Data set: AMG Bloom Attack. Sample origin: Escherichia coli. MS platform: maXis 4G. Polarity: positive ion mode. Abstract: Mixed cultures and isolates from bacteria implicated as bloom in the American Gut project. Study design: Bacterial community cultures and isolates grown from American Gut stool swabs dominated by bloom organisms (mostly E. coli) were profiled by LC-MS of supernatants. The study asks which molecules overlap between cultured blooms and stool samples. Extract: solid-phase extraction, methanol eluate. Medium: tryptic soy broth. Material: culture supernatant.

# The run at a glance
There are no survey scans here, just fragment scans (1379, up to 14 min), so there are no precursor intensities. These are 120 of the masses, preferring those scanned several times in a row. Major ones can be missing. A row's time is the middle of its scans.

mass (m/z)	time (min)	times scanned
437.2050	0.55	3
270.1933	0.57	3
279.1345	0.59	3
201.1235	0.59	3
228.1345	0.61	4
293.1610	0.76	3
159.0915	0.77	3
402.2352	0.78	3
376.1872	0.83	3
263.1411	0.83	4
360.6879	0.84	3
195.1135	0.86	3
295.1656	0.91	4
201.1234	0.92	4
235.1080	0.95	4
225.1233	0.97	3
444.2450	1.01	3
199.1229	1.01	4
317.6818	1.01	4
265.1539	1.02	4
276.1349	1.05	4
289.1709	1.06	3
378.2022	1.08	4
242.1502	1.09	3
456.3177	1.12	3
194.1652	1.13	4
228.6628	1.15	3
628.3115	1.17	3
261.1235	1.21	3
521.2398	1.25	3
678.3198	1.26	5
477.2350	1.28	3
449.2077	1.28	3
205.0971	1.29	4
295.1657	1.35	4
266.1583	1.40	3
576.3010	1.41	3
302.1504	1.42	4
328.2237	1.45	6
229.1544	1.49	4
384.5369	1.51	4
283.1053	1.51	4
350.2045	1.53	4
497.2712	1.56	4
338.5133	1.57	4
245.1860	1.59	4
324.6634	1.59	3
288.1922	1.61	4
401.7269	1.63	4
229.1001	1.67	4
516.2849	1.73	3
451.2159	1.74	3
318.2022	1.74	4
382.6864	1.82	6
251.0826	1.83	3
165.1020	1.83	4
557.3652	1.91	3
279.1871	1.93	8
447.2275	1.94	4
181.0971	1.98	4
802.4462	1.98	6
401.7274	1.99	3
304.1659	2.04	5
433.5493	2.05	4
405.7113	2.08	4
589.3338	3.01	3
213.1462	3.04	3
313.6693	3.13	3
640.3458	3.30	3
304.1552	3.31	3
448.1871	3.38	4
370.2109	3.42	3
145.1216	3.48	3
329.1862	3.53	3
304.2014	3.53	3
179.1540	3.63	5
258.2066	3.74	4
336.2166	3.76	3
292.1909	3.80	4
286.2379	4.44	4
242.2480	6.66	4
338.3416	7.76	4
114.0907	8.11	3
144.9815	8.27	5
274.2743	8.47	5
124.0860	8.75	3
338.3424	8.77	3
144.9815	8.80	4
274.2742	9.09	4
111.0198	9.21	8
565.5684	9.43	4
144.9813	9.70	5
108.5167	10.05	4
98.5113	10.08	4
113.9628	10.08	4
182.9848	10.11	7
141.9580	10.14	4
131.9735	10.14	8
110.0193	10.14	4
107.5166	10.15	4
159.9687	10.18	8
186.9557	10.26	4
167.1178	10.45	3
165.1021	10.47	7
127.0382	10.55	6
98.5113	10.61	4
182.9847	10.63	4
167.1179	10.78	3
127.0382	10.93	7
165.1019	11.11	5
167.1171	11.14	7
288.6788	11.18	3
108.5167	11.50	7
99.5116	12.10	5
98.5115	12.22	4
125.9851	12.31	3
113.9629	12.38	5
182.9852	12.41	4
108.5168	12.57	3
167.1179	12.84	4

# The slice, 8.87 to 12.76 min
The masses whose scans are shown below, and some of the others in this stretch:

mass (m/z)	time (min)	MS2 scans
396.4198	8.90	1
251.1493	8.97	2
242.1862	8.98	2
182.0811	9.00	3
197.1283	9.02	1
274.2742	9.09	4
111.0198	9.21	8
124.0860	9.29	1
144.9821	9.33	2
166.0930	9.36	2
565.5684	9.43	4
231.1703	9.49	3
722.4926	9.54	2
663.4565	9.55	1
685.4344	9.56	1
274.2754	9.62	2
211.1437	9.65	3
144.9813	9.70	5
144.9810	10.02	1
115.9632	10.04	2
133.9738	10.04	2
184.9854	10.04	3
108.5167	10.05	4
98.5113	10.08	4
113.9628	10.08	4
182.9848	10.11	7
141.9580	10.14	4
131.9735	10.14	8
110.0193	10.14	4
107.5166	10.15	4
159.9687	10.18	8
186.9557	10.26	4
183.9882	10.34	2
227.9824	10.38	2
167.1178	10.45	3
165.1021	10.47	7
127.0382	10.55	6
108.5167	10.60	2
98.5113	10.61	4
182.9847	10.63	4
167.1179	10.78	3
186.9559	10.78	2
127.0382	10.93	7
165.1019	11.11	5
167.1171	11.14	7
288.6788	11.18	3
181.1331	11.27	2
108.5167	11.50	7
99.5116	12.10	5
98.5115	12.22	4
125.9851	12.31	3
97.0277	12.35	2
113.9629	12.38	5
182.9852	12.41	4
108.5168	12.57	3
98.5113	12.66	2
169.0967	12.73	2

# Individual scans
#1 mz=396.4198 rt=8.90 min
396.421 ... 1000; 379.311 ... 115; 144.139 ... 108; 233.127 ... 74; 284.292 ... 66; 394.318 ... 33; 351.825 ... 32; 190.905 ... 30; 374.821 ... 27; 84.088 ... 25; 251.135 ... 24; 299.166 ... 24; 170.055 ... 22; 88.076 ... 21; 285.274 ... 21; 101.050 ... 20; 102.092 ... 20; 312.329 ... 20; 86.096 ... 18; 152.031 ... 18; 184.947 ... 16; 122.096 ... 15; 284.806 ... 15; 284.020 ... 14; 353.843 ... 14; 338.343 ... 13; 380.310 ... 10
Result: Best ion formula, uncertain: C26H54NO+. This scan alone may not settle the call.

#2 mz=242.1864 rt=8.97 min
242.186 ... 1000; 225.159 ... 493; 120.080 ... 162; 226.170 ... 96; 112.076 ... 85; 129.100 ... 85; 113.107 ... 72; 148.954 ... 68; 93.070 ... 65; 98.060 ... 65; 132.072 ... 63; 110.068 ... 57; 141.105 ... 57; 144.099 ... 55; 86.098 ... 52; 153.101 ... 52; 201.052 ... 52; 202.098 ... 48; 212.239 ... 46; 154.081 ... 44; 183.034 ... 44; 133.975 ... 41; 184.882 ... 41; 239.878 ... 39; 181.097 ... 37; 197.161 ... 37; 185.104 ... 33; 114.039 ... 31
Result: Best ion formula, uncertain: C12H24N3O2+.
Annotated peaks:
m/z 93.070 C7H9+
m/z 98.060 C5H8NO+
m/z 112.076 C6H10NO+
m/z 113.107 C6H13N2+
m/z 120.080 C8H10N+
m/z 153.101 C8H13N2O+ (C4H11NO lost)
m/z 225.159 C12H21N2O2+ (NH3 lost)
m/z 242.186 C12H24N3O2+ (precursor)
Ranked candidates for C12H23N3O2 [M+H]+:
3-(4-aminobutyl)-6-(2-methylpropyl)piperazine-2,5-dione, CC(C)CC1NC(=O)C(CCCCN)NC1=O (0.20)
not listed (0.80)

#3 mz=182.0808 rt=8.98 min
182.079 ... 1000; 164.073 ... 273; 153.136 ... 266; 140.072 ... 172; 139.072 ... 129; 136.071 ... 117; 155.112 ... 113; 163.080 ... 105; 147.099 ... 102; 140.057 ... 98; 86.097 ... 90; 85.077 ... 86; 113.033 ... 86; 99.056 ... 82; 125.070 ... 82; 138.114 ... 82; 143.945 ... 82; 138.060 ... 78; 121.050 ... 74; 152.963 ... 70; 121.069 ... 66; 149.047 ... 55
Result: The ion is C9H12NO3+. This scan alone may not settle the call.

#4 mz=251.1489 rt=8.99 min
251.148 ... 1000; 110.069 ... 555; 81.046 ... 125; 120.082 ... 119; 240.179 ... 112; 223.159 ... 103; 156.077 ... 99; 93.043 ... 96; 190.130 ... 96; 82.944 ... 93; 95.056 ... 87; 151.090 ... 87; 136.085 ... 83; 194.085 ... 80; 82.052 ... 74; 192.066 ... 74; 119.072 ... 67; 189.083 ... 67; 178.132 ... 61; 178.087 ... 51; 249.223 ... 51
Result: Best ion formula, uncertain: C12H19N4O2+. This scan alone may not settle the call.

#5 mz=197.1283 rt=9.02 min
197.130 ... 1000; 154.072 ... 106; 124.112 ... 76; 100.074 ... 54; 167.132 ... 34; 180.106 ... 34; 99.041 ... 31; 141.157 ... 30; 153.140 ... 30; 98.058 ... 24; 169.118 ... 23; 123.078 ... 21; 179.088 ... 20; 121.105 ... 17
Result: Best ion formula, uncertain: C10H17N2O2+.
Annotated peaks:
m/z 98.058 C5H8NO+ (C5H9NO lost)
m/z 100.074 C5H10NO+ (C5H7NO lost)
m/z 124.112 C8H14N+ (C2H3NO2 lost)
m/z 197.130 C10H17N2O2+ (precursor)

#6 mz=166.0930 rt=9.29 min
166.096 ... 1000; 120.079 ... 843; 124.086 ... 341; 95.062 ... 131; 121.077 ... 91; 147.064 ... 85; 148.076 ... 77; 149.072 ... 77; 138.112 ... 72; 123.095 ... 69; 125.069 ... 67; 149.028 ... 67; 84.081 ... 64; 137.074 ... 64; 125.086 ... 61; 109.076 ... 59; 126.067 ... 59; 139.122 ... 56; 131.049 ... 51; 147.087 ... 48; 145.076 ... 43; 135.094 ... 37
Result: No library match. Formula: undetermined.

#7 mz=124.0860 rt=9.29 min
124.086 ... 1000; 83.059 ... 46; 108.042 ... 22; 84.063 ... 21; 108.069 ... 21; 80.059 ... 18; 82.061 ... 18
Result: The ion is C6H10N3+. This scan alone may not settle the call.

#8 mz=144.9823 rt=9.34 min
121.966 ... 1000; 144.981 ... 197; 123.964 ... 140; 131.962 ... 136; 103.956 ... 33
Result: Likely inorganic or metal-containing ion.

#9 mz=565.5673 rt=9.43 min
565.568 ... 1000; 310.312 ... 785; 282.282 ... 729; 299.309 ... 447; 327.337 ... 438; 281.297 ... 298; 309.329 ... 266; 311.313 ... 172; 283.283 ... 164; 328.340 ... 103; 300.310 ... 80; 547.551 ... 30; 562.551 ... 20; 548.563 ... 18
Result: [M+H]+ of C36H72N2O2; probably N-[2-(hexadecanoylamino)ethyl]octadecanamide, CCCCCCCCCCCCCCCCCC(=O)NCCNC(=O)CCCCCCCCCCCCCCC or a near isomer.

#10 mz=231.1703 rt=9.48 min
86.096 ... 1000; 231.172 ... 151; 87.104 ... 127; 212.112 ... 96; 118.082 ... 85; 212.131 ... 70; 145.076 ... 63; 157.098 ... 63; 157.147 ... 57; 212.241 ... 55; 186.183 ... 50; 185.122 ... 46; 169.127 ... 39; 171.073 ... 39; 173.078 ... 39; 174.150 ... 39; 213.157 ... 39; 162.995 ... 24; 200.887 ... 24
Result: C11H23N2O3+; most likely C11H22N2O3 as [M+H]+. No structure assigned. Likely class: Carboxylic acids and derivatives.
Annotated peaks:
m/z 86.096 C5H12N+
m/z 231.172 C11H23N2O3+ (precursor)

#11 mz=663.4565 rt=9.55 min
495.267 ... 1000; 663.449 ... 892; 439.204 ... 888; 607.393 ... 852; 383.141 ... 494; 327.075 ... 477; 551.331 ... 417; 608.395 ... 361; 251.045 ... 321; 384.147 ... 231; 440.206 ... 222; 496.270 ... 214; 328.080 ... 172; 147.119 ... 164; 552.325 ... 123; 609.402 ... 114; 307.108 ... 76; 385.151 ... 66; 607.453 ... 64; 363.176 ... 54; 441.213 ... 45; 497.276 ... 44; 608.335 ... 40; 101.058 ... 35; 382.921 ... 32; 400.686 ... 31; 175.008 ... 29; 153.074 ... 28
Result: Level 3: C42H63O4P | [M+H]+ | Tris(2,4-di-tert-butylphenyl)phosphate or isomer | CC(C)(C)c1ccc(OP(=O)(Oc2ccc(C(C)(C)C)cc2C(C)(C)C)Oc2ccc(C(C)(C)C)cc2C(C)(C)C)c(C(C)(C)C)c1. Class: Organic acids and derivatives / Organic phosphoric acids and derivatives.
Annotated peaks:
m/z 327.075 C18H16O4P+
m/z 383.141 C22H24O4P+
m/z 439.204 C26H32O4P+
m/z 441.213 C26H34O4P+
m/z 495.267 C30H40O4P+
m/z 497.276 C30H42O4P+
m/z 551.331 C34H48O4P+
m/z 607.393 C38H56O4P+ (C4H8 lost)
m/z 609.402 C38H58O4P+ (C4H6 lost)
m/z 663.449 C42H64O4P+ (precursor)

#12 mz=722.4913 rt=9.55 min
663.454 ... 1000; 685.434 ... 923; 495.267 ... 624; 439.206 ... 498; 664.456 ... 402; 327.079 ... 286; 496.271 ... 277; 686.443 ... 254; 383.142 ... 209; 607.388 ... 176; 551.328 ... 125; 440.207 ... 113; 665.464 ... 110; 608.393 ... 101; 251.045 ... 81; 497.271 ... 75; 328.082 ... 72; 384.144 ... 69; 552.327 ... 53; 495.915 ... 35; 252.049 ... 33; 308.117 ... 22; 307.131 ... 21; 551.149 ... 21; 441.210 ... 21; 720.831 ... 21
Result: Best ion formula, uncertain: C44H69NO5P+.
Annotated peaks:
m/z 495.267 C30H40O4P+
m/z 551.328 C34H48O4P+
m/z 607.388 C38H56O4P+
m/z 663.454 C42H64O4P+ (C2H5NO lost)
m/z 665.464 C42H66O4P+ (C2H3NO lost)

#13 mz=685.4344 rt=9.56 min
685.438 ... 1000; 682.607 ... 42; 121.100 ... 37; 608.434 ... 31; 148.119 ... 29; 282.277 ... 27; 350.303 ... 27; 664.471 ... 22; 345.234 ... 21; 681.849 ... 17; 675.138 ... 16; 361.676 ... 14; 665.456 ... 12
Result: Comes out with scan 11, and the two masses fit one molecule, C42H63O4P, as [M+H]+ there and [M+Na]+ here. So this ion is probably C42H63NaO4P+.

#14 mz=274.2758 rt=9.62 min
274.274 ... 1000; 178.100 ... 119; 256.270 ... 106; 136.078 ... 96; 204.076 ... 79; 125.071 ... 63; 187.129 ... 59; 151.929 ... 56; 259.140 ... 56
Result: The ion is C16H36NO2+. This scan alone may not settle the call.

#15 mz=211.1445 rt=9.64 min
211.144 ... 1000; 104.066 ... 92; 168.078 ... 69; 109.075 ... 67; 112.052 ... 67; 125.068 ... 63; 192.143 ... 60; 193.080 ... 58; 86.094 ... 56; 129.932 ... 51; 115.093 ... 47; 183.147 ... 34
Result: The ion is C11H19N2O2+. This scan alone may not settle the call.

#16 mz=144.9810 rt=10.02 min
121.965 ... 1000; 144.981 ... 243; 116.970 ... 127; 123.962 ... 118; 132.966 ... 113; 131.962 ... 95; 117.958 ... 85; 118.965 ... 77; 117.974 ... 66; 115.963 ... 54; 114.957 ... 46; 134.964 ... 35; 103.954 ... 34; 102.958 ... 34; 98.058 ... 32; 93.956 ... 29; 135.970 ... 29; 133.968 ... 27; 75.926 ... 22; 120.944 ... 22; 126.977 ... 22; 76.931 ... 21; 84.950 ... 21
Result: Likely inorganic or metal-containing ion. This scan alone may not settle the call.

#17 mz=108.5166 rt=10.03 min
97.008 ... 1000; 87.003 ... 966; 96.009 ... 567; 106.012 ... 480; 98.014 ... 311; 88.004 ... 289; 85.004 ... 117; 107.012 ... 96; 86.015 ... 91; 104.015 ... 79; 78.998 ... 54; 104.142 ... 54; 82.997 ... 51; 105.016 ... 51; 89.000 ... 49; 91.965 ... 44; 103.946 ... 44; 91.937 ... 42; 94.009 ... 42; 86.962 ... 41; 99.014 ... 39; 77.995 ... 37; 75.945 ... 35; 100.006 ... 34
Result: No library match. Formula: undetermined.

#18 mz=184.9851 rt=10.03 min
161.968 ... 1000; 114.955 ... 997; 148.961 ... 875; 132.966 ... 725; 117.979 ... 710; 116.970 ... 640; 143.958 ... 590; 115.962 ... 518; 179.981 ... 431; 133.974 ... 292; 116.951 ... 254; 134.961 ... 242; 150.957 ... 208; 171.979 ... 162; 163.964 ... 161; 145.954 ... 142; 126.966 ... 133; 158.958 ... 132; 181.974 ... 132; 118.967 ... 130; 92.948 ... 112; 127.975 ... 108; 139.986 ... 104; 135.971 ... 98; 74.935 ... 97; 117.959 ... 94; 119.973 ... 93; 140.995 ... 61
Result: Likely inorganic or metal-containing ion.

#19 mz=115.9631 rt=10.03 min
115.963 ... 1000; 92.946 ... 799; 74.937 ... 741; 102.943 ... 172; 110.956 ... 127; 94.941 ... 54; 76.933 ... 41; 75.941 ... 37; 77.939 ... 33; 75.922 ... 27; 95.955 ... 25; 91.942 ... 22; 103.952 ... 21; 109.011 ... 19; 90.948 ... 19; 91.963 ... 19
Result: Likely inorganic or metal-containing ion.

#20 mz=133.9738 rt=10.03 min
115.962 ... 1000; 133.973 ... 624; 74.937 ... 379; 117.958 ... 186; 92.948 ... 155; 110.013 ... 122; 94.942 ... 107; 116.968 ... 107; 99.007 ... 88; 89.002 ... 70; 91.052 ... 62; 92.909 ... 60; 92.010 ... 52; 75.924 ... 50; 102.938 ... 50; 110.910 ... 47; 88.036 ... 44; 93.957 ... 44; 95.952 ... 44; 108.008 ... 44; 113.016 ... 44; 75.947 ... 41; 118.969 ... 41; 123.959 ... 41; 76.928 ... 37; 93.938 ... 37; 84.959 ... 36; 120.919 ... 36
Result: Likely inorganic or metal-containing ion.

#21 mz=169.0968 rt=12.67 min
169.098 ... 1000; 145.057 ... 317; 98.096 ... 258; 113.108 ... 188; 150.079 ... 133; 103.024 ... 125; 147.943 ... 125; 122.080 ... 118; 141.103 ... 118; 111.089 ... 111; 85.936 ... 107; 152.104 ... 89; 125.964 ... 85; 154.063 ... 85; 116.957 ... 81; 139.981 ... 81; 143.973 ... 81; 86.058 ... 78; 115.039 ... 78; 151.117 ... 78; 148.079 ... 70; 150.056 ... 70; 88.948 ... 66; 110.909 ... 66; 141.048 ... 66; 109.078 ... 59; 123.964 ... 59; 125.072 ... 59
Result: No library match. Formula: undetermined. Fragments with one fitting formula: 125.072 C6H9N2O+, 113.108 C6H13N2+, 98.096 C6H12N+.

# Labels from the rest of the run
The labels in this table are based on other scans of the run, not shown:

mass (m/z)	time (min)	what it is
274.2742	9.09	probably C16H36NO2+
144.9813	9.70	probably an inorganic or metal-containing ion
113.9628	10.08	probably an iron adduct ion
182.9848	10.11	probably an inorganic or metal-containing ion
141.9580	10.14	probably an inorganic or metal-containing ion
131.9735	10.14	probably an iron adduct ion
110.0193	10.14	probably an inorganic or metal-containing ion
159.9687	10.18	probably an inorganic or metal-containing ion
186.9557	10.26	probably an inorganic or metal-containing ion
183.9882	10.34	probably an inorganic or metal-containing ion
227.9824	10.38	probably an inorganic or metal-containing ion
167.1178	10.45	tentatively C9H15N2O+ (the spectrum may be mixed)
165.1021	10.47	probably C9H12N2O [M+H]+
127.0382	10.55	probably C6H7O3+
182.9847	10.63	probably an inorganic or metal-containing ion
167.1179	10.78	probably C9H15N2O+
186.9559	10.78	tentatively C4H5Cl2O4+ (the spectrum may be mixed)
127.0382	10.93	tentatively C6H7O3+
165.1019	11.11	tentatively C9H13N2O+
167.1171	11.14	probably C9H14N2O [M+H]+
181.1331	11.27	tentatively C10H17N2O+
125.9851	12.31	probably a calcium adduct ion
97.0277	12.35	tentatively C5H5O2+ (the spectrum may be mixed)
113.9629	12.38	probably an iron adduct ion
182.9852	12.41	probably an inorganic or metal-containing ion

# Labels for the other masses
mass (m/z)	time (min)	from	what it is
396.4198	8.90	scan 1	tentatively C26H54NO+
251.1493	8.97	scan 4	tentatively C12H19N4O2+
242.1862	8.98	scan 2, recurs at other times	tentatively C12H24N3O2+ (perhaps background, or a peak's tail)
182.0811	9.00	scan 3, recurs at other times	probably C9H12NO3+ (perhaps background, or a peak's tail)
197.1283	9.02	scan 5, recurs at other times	tentatively C10H17N2O2+ (perhaps background, or a peak's tail)
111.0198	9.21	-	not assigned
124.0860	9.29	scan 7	probably C6H10N3+
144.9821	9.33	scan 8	probably an inorganic or metal-containing ion
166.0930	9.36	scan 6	not assigned
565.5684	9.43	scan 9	likely N-[2-(hexadecanoylamino)ethyl]octadecanamide or an isomer, C36H72N2O2 [M+H]+, usually a lab contaminant
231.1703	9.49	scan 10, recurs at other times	probably C11H22N2O3 [M+H]+ (perhaps background, or a peak's tail)
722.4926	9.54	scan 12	tentatively C44H69NO5P+
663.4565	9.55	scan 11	tentatively Tris(2,4-di-tert-butylphenyl)phosphate or an isomer, C42H63O4P [M+H]+, usually a lab contaminant
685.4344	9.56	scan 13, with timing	probably [M+Na]+ of the molecule that gives 663.4565 (tentatively Tris(2,4-di-tert-butylphenyl)phosphate or an isomer), usually a lab contaminant
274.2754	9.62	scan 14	probably C16H36NO2+
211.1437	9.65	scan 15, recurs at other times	probably C11H19N2O2+ (perhaps background, or a peak's tail)
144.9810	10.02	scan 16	probably an inorganic or metal-containing ion
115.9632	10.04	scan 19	probably an inorganic or metal-containing ion
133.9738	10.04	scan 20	probably an inorganic or metal-containing ion
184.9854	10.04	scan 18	probably an inorganic or metal-containing ion
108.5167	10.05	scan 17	not assigned
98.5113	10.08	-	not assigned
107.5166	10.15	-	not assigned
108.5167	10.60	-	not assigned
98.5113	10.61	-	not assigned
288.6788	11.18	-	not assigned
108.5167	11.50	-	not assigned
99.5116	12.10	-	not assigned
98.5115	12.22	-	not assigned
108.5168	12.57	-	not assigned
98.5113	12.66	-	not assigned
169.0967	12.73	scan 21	not assigned

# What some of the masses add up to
- At 9.55 min, 2 masses probably come from one molecule, tentatively Tris(2,4-di-tert-butylphenyl)phosphate or an isomer (C42H63O4P), usually a lab contaminant: 663.4565 [M+H]+ and 685.4344 [M+Na]+.